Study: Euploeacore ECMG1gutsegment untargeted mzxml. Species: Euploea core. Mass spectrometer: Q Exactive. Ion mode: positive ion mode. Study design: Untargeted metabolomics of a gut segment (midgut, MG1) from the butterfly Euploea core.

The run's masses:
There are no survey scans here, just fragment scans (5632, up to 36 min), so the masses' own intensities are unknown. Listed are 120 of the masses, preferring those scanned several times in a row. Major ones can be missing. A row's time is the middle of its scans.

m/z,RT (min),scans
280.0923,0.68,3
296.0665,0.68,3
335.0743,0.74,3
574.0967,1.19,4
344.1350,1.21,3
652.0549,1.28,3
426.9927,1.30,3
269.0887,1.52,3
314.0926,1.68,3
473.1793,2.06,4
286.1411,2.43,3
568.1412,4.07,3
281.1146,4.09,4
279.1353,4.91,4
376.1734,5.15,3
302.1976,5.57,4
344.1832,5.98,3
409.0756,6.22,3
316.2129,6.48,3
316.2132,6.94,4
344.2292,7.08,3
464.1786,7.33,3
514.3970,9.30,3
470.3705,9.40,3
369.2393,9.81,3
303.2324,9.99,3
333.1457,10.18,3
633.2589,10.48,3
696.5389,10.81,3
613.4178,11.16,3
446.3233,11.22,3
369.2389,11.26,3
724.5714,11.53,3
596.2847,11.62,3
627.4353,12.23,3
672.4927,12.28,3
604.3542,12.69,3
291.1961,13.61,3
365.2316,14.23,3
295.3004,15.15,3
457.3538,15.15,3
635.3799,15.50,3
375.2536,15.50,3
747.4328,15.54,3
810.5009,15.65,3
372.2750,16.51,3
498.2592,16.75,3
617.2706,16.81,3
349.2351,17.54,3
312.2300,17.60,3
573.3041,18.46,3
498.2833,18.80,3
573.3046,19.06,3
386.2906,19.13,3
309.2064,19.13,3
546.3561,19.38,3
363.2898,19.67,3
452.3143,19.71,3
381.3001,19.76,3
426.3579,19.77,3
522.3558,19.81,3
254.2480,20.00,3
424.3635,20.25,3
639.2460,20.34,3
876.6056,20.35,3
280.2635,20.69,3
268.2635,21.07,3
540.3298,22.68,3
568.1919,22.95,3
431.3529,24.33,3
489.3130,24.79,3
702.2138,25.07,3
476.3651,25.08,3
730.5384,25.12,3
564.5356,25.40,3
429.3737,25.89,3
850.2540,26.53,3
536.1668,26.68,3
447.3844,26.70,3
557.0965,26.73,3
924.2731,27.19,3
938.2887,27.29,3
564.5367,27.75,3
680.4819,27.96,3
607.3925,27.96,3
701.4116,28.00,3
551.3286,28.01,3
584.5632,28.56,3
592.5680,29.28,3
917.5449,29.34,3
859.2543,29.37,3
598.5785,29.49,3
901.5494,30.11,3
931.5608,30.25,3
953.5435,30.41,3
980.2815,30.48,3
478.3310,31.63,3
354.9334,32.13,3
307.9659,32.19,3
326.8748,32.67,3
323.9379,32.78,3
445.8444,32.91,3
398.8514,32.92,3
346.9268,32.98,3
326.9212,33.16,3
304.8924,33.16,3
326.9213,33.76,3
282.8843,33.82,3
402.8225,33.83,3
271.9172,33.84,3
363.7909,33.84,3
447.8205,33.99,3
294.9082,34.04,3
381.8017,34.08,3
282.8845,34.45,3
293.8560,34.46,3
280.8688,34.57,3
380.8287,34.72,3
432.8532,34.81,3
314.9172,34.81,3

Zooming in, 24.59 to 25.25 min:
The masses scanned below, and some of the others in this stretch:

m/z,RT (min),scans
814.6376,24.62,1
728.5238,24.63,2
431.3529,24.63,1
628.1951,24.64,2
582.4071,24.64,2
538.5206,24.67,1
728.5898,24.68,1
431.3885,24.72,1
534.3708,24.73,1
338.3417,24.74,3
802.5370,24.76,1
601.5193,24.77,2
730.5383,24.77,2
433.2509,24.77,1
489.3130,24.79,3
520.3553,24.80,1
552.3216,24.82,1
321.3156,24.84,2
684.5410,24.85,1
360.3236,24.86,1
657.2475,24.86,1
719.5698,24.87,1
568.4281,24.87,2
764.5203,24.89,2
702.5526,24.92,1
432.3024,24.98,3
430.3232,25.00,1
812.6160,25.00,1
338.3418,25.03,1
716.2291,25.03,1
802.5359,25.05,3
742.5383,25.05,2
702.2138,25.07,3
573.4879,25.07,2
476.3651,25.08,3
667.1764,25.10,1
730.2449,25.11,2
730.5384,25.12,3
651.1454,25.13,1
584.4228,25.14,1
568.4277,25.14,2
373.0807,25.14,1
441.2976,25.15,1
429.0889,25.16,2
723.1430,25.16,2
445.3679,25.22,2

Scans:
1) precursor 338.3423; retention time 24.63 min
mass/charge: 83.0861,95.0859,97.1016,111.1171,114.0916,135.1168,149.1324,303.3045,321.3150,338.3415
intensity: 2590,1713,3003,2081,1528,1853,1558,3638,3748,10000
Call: Ion C22H44NO+, likely [M+H]+ of C22H43NO; structure open. Likely class: Fatty Acyls.
Annotated peaks:
- 83.0861: C6H11+
- 95.0859: C7H11+
- 97.1016: C7H13+
- 111.1171: C8H15+
- 114.0916: C6H12NO+
- 135.1168: C10H15+
- 149.1324: C11H17+
- 303.3045: C22H39+ loss of H2O + NH3
- 321.3150: C22H41O+ loss of NH3
- 338.3415: C22H44NO+ precursor

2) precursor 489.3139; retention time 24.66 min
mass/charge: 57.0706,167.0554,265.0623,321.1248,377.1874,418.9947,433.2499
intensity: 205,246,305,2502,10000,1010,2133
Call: Ion C29H46O4P+, likely [M+H]+ of C29H45O4P; structure open.
Structure candidates for C29H45O4P [M+H]+, most likely first:
- bis(2,4-ditert-butylphenyl) methyl phosphate, COP(=O)(Oc1ccc(C(C)(C)C)cc1C(C)(C)C)Oc1ccc(C(C)(C)C)cc1C(C)(C)C, p=0.37
- not listed, p=0.63
Annotated peaks:
- 321.1248: C17H22O4P+
- 377.1874: C21H30O4P+
- 433.2499: C25H38O4P+ loss of C4H8

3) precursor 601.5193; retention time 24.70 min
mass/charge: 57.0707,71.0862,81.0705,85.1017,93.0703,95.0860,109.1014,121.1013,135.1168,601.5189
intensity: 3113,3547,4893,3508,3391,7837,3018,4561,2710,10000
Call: Composition C39H69O4+; not identified further. Likely class: Glycerolipids.
Annotated peaks:
- 57.0707: C4H9+
- 71.0862: C5H11+
- 81.0705: C6H9+
- 85.1017: C6H13+
- 93.0703: C7H9+
- 95.0860: C7H11+
- 109.1014: C8H13+
- 121.1013: C9H13+
- 135.1168: C10H15+
- 601.5189: C39H69O4+ precursor

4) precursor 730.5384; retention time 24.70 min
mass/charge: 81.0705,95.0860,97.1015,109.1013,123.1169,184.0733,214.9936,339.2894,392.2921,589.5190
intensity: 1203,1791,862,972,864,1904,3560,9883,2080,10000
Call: Composition C40H77NO8P+; not identified further. Likely class: Glycerophospholipids.
Annotated peaks:
- 81.0705: C6H9+
- 95.0860: C7H11+
- 97.1015: C7H13+
- 109.1013: C8H13+
- 123.1169: C9H15+
- 184.0733: C5H15NO4P+
- 339.2894: C21H39O3+
- 392.2921: C20H43NO4P+
- 589.5190: C38H69O4+

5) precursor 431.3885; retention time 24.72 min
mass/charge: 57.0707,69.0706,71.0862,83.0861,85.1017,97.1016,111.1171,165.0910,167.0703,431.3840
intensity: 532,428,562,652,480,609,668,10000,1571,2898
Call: Likely alpha-Tocopherol, Cc1c(C)c2c(c(C)c1O)CCC(C)(CCCC(C)CCCC(C)CCCC(C)C)O2 or a close isomer (C29H50O2, [M+H]+). Likely class: Prenol lipids.
Structure candidates for C29H50O2 [M+H]+, most likely first:
- alpha-Tocopherol, Cc1c(C)c2c(c(C)c1O)CCC(C)(CCCC(C)CCCC(C)CCCC(C)C)O2, p=0.12
- not listed, p=0.88
Annotated peaks:
- 57.0707: C4H9+
- 69.0706: C5H9+
- 71.0862: C5H11+
- 83.0861: C6H11+
- 85.1017: C6H13+
- 97.1016: C7H13+
- 111.1171: C8H15+
- 165.0910: C10H13O2+
- 431.3840: C29H51O2+ precursor

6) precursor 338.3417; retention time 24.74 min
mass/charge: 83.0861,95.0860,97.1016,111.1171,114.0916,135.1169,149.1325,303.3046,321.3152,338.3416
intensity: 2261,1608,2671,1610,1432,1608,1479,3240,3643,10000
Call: Ion C22H44NO+, likely [M+H]+ of C22H43NO; structure open. Likely class: Fatty Acyls.
Annotated peaks:
- 83.0861: C6H11+
- 95.0860: C7H11+
- 97.1016: C7H13+
- 111.1171: C8H15+
- 114.0916: C6H12NO+
- 135.1169: C10H15+
- 149.1325: C11H17+
- 303.3046: C22H39+ loss of H2O + NH3
- 321.3152: C22H41O+ loss of NH3
- 338.3416: C22H44NO+ precursor

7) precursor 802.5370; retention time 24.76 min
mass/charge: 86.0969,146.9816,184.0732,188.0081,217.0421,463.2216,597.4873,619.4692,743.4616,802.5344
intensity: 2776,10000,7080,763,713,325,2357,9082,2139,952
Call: Ion C44H78NNaO8P+, likely [M+Na]+ of C44H78NO8P; structure open. Likely class: Glycerophospholipids.
Annotated peaks:
- 86.0969: C5H12N+
- 146.9816: C2H5NaO4P+
- 188.0081: C4H8NNaO4P+
- 743.4616: C41H69NaO8P+ loss of C3H9N
- 802.5344: C44H78NNaO8P+ precursor

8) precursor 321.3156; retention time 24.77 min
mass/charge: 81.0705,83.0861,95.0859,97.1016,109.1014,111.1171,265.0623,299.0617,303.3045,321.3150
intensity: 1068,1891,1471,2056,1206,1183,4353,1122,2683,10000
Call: Composition C22H41O+; not identified further.
Annotated peaks:
- 81.0705: C6H9+
- 83.0861: C6H11+
- 95.0859: C7H11+
- 97.1016: C7H13+
- 109.1014: C8H13+
- 111.1171: C8H15+
- 303.3045: C22H39+ loss of H2O
- 321.3150: C22H41O+ precursor

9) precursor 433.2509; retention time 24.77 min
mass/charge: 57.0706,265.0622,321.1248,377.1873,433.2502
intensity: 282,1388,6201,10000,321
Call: Ion C25H38O4P+, likely [M+H]+ of C25H37O4P; structure open.
Annotated peaks:
- 265.0622: C13H14O4P+
- 321.1248: C17H22O4P+
- 377.1873: C21H30O4P+ loss of C4H8
- 433.2502: C25H38O4P+ precursor

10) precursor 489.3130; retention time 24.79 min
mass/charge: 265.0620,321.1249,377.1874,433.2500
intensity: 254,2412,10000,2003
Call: Ion C29H46O4P+, likely [M+H]+ of C29H45O4P; structure open.
Structure candidates for C29H45O4P [M+H]+, most likely first:
- bis(2,4-ditert-butylphenyl) methyl phosphate, COP(=O)(Oc1ccc(C(C)(C)C)cc1C(C)(C)C)Oc1ccc(C(C)(C)C)cc1C(C)(C)C, p=0.37
- not listed, p=0.63
Annotated peaks:
- 321.1249: C17H22O4P+
- 377.1874: C21H30O4P+
- 433.2500: C25H38O4P+ loss of C4H8

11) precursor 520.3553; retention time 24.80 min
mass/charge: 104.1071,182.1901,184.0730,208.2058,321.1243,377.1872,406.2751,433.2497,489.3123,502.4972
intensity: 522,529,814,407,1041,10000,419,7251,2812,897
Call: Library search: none. No confident formula. Losses from the precursor: CH5N to 489.3123. By mass alone: 104.1071 C5H14NO+.

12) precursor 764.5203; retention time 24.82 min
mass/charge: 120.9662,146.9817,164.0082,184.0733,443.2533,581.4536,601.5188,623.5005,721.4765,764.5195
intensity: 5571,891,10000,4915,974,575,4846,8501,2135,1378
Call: Composition C41H76NNaO8P+; not identified further.
Annotated peaks:
- 146.9817: C2H5NaO4P+
- 164.0082: C2H8NNaO4P+
- 443.2533: C21H41NaO6P+
- 623.5005: C39H68NaO4+
- 721.4765: C39H71NaO8P+ loss of C2H5N
- 764.5195: C41H76NNaO8P+ precursor

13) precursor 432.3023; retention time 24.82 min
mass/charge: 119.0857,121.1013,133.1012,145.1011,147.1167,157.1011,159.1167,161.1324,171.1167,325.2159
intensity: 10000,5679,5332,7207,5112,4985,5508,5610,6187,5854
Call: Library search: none. Formula candidates: C28H38N3O+ 0.18. By mass alone: 171.1167 C13H15+, 161.1324 C12H17+, 159.1167 C12H15+, 157.1011 C12H13+, 147.1167 C11H15+, 145.1011 C11H13+, 133.1012 C10H13+, 121.1013 C9H13+, 119.0857 C9H11+.

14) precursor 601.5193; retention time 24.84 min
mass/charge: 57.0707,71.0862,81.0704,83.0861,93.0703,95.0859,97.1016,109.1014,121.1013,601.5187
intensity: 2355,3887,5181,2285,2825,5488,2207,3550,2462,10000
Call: Composition C39H69O4+; not identified further. Likely class: Glycerolipids.
Annotated peaks:
- 57.0707: C4H9+
- 71.0862: C5H11+
- 81.0704: C6H9+
- 83.0861: C6H11+
- 93.0703: C7H9+
- 95.0859: C7H11+
- 97.1016: C7H13+
- 109.1014: C8H13+
- 121.1013: C9H13+
- 601.5187: C39H69O4+ precursor

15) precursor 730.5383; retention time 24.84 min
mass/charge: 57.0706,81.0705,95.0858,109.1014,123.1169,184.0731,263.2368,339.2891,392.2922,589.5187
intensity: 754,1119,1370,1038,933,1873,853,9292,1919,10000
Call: Composition C40H77NO8P+; not identified further. Likely class: Glycerophospholipids.
Annotated peaks:
- 57.0706: C4H9+
- 81.0705: C6H9+
- 95.0858: C7H11+
- 109.1014: C8H13+
- 123.1169: C9H15+
- 184.0731: C5H15NO4P+
- 263.2368: C18H31O+
- 339.2891: C21H39O3+
- 392.2922: C20H43NO4P+
- 589.5187: C38H69O4+

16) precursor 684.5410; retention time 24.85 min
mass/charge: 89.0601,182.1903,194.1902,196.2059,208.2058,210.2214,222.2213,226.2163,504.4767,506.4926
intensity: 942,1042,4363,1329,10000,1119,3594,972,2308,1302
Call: Likely the lipid HexCer 33:2;O2 (C39H73NO8, [M+H]+).
Annotated peaks:
- 182.1903: C12H24N+
- 194.1902: C13H24N+
- 196.2059: C13H26N+
- 208.2058: C14H26N+
- 210.2214: C14H28N+
- 222.2213: C15H28N+
- 226.2163: C14H28NO+
- 504.4767: C33H62NO2+
- 506.4926: C33H64NO2+

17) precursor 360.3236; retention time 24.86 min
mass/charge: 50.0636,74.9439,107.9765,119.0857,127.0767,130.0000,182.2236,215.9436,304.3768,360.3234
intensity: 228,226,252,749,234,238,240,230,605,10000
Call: Composition C22H43NNaO+; not identified further. Another ion of the same compound would help confirm this.

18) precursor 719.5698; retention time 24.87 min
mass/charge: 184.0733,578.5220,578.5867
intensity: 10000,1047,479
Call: Ion C39H80N2O7P+, likely [M+H]+ of C39H79N2O7P; structure open.
Annotated peaks:
- 184.0733: C5H15NO4P+
- 578.5867: C38H76NO2+

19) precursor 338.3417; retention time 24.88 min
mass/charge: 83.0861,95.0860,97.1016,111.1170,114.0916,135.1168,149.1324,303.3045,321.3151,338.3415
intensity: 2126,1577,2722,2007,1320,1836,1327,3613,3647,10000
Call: Ion C22H44NO+, likely [M+H]+ of C22H43NO; structure open. Likely class: Fatty Acyls.
Annotated peaks:
- 83.0861: C6H11+
- 95.0860: C7H11+
- 97.1016: C7H13+
- 111.1170: C8H15+
- 114.0916: C6H12NO+
- 135.1168: C10H15+
- 149.1324: C11H17+
- 303.3045: C22H39+ loss of H2O + NH3
- 321.3151: C22H41O+ loss of NH3
- 338.3415: C22H44NO+ precursor

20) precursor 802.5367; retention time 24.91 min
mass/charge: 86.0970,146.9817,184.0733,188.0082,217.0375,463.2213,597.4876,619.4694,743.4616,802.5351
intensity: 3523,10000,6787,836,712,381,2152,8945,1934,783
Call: Ion C44H78NNaO8P+, likely [M+Na]+ of C44H78NO8P; structure open.
Annotated peaks:
- 86.0970: C5H12N+
- 146.9817: C2H5NaO4P+
- 188.0082: C4H8NNaO4P+
- 743.4616: C41H69NaO8P+ loss of C3H9N
- 802.5351: C44H78NNaO8P+ precursor

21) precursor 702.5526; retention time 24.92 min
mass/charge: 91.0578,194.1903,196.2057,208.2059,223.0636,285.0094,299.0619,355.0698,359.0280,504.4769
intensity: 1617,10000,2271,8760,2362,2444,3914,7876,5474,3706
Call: Ion formula probably C39H76NO9+. Another ion of the same compound would help confirm this.
Annotated peaks:
- 194.1903: C13H24N+
- 196.2057: C13H26N+
- 208.2059: C14H26N+
- 504.4769: C33H62NO2+

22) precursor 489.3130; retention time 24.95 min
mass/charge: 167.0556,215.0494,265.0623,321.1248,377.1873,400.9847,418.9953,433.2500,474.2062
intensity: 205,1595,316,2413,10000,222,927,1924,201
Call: Ion C29H46O4P+, likely [M+H]+ of C29H45O4P; structure open.
Structure candidates for C29H45O4P [M+H]+, most likely first:
- bis(2,4-ditert-butylphenyl) methyl phosphate, COP(=O)(Oc1ccc(C(C)(C)C)cc1C(C)(C)C)Oc1ccc(C(C)(C)C)cc1C(C)(C)C, p=0.37
- not listed, p=0.63
Annotated peaks:
- 321.1248: C17H22O4P+
- 377.1873: C21H30O4P+
- 433.2500: C25H38O4P+ loss of C4H8

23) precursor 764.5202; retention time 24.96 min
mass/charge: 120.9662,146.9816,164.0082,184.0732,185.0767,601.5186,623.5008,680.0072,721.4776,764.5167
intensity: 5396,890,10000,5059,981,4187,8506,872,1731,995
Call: Composition C41H76NNaO8P+; not identified further. Likely class: Glycerophospholipids.
Annotated peaks:
- 146.9816: C2H5NaO4P+
- 164.0082: C2H8NNaO4P+
- 623.5008: C39H68NaO4+
- 721.4776: C39H71NaO8P+ loss of C2H5N
- 764.5167: C41H76NNaO8P+ precursor

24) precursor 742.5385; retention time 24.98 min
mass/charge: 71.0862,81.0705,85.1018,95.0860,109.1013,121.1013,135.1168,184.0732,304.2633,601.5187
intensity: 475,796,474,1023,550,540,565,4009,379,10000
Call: Composition C41H77NO8P+; not identified further. Likely class: Glycerophospholipids.
Annotated peaks:
- 71.0862: C5H11+
- 81.0705: C6H9+
- 85.1018: C6H13+
- 95.0860: C7H11+
- 109.1013: C8H13+
- 121.1013: C9H13+
- 135.1168: C10H15+
- 184.0732: C5H15NO4P+
- 601.5187: C39H69O4+

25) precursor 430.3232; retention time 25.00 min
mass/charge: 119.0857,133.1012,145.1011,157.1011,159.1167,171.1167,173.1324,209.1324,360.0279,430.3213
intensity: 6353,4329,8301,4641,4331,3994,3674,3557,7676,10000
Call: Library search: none. No confident formula. By mass alone: 173.1324 C13H17+, 171.1167 C13H15+, 159.1167 C12H15+, 157.1011 C12H13+, 145.1011 C11H13+, 133.1012 C10H13+, 119.0857 C9H11+.

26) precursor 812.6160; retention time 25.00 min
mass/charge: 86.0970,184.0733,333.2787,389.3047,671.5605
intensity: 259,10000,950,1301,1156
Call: Lipid: PC 38:3 (C46H86NO8P, [M+H]+).
Annotated peaks:
- 184.0733: C5H15NO4P+
- 333.2787: C22H37O2+
- 389.3047: C25H41O3+
- 671.5605: C43H75O5+

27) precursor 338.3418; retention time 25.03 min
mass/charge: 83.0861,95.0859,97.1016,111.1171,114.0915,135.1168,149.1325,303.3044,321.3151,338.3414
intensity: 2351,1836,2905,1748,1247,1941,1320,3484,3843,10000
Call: Ion C22H44NO+, likely [M+H]+ of C22H43NO; structure open. Likely class: Fatty Acyls.
Annotated peaks:
- 83.0861: C6H11+
- 95.0859: C7H11+
- 97.1016: C7H13+
- 111.1171: C8H15+
- 114.0915: C6H12NO+
- 135.1168: C10H15+
- 149.1325: C11H17+
- 303.3044: C22H39+ loss of H2O + NH3
- 321.3151: C22H41O+ loss of NH3
- 338.3414: C22H44NO+ precursor

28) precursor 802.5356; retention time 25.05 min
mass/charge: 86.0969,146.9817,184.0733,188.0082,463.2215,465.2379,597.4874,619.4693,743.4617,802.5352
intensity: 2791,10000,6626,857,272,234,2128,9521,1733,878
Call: Ion C44H78NNaO8P+, likely [M+Na]+ of C44H78NO8P; structure open. Likely class: Glycerophospholipids.
Annotated peaks:
- 86.0969: C5H12N+
- 146.9817: C2H5NaO4P+
- 188.0082: C4H8NNaO4P+
- 743.4617: C41H69NaO8P+ loss of C3H9N
- 802.5352: C44H78NNaO8P+ precursor

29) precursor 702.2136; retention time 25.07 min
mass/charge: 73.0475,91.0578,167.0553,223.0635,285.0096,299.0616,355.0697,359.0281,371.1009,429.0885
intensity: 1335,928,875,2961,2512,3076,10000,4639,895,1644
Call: Reads as siloxane background ion.

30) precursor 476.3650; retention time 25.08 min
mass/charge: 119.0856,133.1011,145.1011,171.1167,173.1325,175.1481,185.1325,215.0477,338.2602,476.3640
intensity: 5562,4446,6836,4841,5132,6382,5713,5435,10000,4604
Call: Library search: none. Formula candidates: C31H46N3O+ 0.16. By mass alone: 173.1325 C13H17+, 171.1167 C13H15+, 145.1011 C11H13+, 133.1011 C10H13+, 119.0856 C9H11+.

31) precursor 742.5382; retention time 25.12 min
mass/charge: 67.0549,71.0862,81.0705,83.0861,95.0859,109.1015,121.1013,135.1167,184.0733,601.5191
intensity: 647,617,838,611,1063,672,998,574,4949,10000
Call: Composition C41H77NO8P+; not identified further. Likely class: Glycerophospholipids.
Annotated peaks:
- 67.0549: C5H7+
- 71.0862: C5H11+
- 81.0705: C6H9+
- 83.0861: C6H11+
- 95.0859: C7H11+
- 109.1015: C8H13+
- 121.1013: C9H13+
- 135.1167: C10H15+
- 184.0733: C5H15NO4P+
- 601.5191: C39H69O4+

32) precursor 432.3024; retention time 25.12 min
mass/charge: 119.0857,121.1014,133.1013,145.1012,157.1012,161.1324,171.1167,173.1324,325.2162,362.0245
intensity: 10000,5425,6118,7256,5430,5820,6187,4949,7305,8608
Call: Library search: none. No confident formula. By mass alone: 173.1324 C13H17+, 171.1167 C13H15+, 161.1324 C12H17+, 157.1012 C12H13+, 145.1012 C11H13+, 133.1013 C10H13+, 121.1014 C9H13+, 119.0857 C9H11+.

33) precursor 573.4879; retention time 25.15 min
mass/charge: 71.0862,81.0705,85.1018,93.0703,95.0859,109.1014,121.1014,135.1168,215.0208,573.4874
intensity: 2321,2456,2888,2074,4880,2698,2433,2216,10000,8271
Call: Ion formula probably C37H65O4+.
Annotated peaks:
- 71.0862: C5H11+
- 81.0705: C6H9+
- 85.1018: C6H13+
- 93.0703: C7H9+
- 95.0859: C7H11+
- 109.1014: C8H13+
- 121.1014: C9H13+
- 135.1168: C10H15+
- 573.4874: C37H65O4+ precursor

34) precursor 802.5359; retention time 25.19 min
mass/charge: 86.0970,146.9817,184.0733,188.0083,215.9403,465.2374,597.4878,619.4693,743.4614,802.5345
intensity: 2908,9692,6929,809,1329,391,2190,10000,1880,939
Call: Ion C44H78NNaO8P+, likely [M+Na]+ of C44H78NO8P; structure open. Likely class: Glycerophospholipids.
Annotated peaks:
- 86.0970: C5H12N+
- 146.9817: C2H5NaO4P+
- 188.0083: C4H8NNaO4P+
- 743.4614: C41H69NaO8P+ loss of C3H9N
- 802.5345: C44H78NNaO8P+ precursor

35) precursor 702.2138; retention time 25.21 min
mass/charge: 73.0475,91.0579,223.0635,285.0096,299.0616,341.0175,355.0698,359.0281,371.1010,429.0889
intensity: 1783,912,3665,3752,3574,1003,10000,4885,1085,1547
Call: Reads as siloxane background ion.

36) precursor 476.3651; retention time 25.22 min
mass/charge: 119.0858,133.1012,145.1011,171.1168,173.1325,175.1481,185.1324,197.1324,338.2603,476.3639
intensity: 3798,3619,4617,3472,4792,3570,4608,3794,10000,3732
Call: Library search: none. Formula candidates: C29H51NO2P+ 0.11. By mass alone: 173.1325 C13H17+, 171.1168 C13H15+, 145.1011 C11H13+, 133.1012 C10H13+, 119.0858 C9H11+.

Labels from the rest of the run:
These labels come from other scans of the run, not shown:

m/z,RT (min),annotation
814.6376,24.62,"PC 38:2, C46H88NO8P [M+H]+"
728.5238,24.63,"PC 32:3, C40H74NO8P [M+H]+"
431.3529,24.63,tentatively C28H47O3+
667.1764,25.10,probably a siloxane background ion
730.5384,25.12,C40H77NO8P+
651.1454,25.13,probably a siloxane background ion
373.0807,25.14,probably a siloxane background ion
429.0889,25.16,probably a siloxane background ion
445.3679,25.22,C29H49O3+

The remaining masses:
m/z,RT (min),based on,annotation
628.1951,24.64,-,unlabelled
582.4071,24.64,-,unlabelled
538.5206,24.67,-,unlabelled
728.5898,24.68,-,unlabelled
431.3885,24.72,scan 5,"likely alpha-Tocopherol or an isomer, C29H50O2 [M+H]+"
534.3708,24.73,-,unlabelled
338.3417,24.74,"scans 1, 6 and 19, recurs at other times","probably C22H43NO [M+H]+ (perhaps background, or a peak's tail)"
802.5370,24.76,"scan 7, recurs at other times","probably C44H78NO8P [M+Na]+ (perhaps background, or a peak's tail)"
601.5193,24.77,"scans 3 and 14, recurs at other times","C39H69O4+ (perhaps background, or a peak's tail)"
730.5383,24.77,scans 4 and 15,C40H77NO8P+
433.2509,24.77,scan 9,probably C25H37O4P [M+H]+
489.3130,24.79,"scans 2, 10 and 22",probably C29H45O4P [M+H]+
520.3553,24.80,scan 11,unlabelled
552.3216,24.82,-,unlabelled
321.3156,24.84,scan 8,C22H41O+
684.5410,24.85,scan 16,"likely HexCer 33:2;O2, C39H73NO8 [M+H]+"
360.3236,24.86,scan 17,probably C22H43NNaO+
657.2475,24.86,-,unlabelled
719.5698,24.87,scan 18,probably C39H79N2O7P [M+H]+
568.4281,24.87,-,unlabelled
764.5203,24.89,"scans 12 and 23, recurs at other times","C41H76NNaO8P+ (perhaps background, or a peak's tail)"
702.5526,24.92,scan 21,tentatively C39H76NO9+
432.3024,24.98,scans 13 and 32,unlabelled
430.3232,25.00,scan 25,unlabelled
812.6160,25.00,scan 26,"PC 38:3, C46H86NO8P [M+H]+"
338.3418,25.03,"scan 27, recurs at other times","probably C22H43NO [M+H]+ (perhaps background, or a peak's tail)"
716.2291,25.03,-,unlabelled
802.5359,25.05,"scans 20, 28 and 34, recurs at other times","probably C44H78NO8P [M+Na]+ (perhaps background, or a peak's tail)"
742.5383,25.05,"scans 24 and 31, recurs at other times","C41H77NO8P+ (perhaps background, or a peak's tail)"
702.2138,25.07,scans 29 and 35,probably a siloxane background ion
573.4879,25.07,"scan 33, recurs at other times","tentatively C37H65O4+ (perhaps background, or a peak's tail)"
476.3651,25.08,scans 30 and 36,unlabelled
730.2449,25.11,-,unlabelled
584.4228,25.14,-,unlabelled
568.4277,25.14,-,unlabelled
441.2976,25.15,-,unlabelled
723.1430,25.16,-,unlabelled